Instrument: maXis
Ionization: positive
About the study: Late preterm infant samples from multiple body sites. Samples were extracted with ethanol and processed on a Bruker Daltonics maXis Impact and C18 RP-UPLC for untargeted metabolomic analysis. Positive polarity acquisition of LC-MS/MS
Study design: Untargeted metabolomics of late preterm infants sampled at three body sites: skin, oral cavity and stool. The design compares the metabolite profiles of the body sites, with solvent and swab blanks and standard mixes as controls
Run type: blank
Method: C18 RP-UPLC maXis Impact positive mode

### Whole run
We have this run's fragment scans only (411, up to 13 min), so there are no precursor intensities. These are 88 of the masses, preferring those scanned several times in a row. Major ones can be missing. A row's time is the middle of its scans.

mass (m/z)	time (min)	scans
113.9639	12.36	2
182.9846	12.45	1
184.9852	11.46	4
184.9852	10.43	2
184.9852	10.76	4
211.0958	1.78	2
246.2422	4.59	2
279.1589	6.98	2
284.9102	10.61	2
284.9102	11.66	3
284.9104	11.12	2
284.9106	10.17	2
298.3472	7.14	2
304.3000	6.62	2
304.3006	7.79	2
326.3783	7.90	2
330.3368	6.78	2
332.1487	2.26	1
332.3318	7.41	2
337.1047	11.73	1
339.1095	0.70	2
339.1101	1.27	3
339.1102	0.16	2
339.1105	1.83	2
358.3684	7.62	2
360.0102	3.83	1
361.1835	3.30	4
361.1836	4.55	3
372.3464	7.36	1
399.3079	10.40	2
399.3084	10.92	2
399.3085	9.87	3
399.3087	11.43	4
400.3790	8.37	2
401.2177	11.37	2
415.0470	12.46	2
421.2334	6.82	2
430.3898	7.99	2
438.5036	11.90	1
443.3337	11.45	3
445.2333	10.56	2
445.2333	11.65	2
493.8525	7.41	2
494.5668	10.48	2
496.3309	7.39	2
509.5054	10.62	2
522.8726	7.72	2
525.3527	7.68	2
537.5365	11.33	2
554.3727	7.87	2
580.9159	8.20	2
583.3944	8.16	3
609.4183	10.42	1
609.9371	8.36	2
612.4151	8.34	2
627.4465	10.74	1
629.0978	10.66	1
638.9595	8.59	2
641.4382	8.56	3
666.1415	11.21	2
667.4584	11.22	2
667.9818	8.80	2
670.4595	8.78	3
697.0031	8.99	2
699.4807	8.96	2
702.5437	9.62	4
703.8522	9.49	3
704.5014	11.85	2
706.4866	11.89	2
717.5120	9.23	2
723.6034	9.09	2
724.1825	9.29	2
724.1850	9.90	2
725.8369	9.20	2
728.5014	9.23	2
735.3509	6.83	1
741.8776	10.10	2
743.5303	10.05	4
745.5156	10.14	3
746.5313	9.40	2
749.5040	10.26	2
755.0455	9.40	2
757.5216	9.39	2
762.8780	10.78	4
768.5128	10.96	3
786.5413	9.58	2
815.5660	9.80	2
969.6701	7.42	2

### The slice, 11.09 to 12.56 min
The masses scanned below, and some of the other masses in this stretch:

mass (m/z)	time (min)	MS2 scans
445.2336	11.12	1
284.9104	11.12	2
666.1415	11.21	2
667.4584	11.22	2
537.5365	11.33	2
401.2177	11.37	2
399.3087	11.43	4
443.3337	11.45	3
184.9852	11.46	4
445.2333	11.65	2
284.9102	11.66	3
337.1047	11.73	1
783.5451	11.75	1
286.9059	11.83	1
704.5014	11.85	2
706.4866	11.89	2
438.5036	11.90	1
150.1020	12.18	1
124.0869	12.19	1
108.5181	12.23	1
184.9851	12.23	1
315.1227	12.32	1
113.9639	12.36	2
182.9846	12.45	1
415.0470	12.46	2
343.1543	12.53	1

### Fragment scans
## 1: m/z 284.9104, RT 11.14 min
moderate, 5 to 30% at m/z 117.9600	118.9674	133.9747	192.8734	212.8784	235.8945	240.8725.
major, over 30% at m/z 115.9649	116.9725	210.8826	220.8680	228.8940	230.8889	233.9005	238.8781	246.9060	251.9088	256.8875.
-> Reads as inorganic or metal-containing ion. Estimated probability 0.80.

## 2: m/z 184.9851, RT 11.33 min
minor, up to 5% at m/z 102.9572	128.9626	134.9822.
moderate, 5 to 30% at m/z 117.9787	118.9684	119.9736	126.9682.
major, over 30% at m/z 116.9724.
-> Reads as inorganic or metal-containing ion. Estimated probability 0.80.

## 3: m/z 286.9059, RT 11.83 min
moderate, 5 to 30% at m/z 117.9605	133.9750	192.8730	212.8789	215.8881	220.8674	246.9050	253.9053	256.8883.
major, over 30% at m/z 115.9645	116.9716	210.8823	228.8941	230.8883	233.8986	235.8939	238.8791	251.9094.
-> Reads as inorganic or metal-containing ion. Estimated probability 0.80.

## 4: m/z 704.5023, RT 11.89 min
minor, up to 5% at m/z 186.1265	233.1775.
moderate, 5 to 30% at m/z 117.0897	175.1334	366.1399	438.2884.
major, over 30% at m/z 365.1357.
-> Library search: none. Ranked ion formulas (unconfirmed): C41H71NO6P+ 0.19.

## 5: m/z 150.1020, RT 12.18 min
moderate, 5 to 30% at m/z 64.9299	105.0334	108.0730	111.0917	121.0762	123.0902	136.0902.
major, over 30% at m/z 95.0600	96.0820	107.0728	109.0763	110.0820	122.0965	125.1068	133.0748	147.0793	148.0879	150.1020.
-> Ion formula probably C8H12N3+.

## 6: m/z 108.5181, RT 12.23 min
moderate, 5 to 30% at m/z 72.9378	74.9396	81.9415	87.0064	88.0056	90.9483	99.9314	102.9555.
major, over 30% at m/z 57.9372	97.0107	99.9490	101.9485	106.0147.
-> Reads as inorganic or metal-containing ion. A better scan would help confirm this. Estimated probability 0.78.

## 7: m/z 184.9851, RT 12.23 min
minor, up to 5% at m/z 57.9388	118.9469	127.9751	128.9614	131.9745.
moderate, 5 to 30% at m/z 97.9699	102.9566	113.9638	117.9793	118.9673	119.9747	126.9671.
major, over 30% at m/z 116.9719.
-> Reads as inorganic or metal-containing ion. Estimated probability 0.80.

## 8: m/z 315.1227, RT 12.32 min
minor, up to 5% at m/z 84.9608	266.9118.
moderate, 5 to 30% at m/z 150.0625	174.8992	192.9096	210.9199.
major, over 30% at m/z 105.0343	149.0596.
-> Likely Diethylene glycol dibenzoate, O=C(OCCOCCOC(=O)c1ccccc1)c1ccccc1 (C18H18O5, [M+H]+). A better scan would help confirm this. Estimated probability 0.75.
Fragment ions:
  105.0343 C7H5O+ benzoyl
  149.0596 C9H9O2+ (piece *CCOC(=O)c1ccccc1)
Ranked candidates for C18H18O5 [M+H]+:
  Diethylene glycol dibenzoate, O=C(OCCOCCOC(=O)c1ccccc1)c1ccccc1, p=75%
  not listed, p=25%

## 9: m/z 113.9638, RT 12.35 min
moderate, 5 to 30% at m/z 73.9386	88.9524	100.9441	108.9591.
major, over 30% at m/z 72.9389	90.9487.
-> Reads as inorganic or metal-containing ion. Estimated probability 0.80.

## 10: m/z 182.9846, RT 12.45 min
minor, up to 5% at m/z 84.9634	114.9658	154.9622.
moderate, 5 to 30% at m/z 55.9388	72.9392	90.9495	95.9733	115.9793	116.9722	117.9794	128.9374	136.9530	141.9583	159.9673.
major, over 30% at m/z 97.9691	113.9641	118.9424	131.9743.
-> Reads as inorganic or metal-containing ion. Estimated probability 0.80.

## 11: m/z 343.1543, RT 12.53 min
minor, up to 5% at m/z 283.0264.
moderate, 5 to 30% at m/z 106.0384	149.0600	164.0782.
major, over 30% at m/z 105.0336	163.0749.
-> [M+H]+ of C20H22O5; best candidate, uncertain: Di(propylene glycol) dibenzoate, CC(COCC(C)OC(=O)c1ccccc1)OC(=O)c1ccccc1. Estimated probability 0.60. Likely class: Benzene and substituted derivatives.
Fragment ions:
  105.0336 C7H5O+
  149.0600 C9H9O2+
  163.0749 C10H11O2+
Ranked candidates for C20H22O5 [M+H]+:
  Di(propylene glycol) dibenzoate, CC(COCC(C)OC(=O)c1ccccc1)OC(=O)c1ccccc1, p=60%
  2-(2-benzoyloxypropoxy)propyl benzoate, CC(COC(=O)c1ccccc1)OCC(C)OC(=O)c1ccccc1, p=11%
  3-(3-benzoyloxypropoxy)propyl benzoate, O=C(OCCCOCCCOC(=O)c1ccccc1)c1ccccc1, p=10%
  2-(1-benzoyloxypropan-2-yloxy)propyl benzoate, CC(COC(=O)c1ccccc1)OC(C)COC(=O)c1ccccc1, p=9%
  not listed, p=10%

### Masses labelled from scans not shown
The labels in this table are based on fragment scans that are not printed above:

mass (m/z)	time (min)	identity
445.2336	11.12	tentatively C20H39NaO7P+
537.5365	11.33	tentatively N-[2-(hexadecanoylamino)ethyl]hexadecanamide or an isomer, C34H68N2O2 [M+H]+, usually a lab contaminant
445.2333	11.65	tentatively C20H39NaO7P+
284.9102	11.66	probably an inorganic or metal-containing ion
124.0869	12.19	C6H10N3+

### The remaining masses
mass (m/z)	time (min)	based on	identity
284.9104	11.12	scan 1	probably an inorganic or metal-containing ion
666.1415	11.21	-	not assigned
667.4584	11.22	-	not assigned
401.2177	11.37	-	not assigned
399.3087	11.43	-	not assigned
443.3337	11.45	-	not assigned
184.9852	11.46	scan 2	probably an inorganic or metal-containing ion
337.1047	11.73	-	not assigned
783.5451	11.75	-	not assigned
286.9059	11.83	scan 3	probably an inorganic or metal-containing ion
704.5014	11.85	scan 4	not assigned
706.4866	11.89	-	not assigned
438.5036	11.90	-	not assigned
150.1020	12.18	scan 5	tentatively C8H12N3+
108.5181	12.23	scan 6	probably an inorganic or metal-containing ion
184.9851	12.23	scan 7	probably an inorganic or metal-containing ion
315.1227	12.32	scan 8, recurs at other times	likely Diethylene glycol dibenzoate, C18H18O5 [M+H]+, usually a lab contaminant (perhaps background, or a peak's tail)
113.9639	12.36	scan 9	probably an inorganic or metal-containing ion
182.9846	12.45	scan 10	probably an inorganic or metal-containing ion
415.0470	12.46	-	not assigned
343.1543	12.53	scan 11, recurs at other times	tentatively Di(propylene glycol) dibenzoate, C20H22O5 [M+H]+, usually a lab contaminant (perhaps background, or a peak's tail)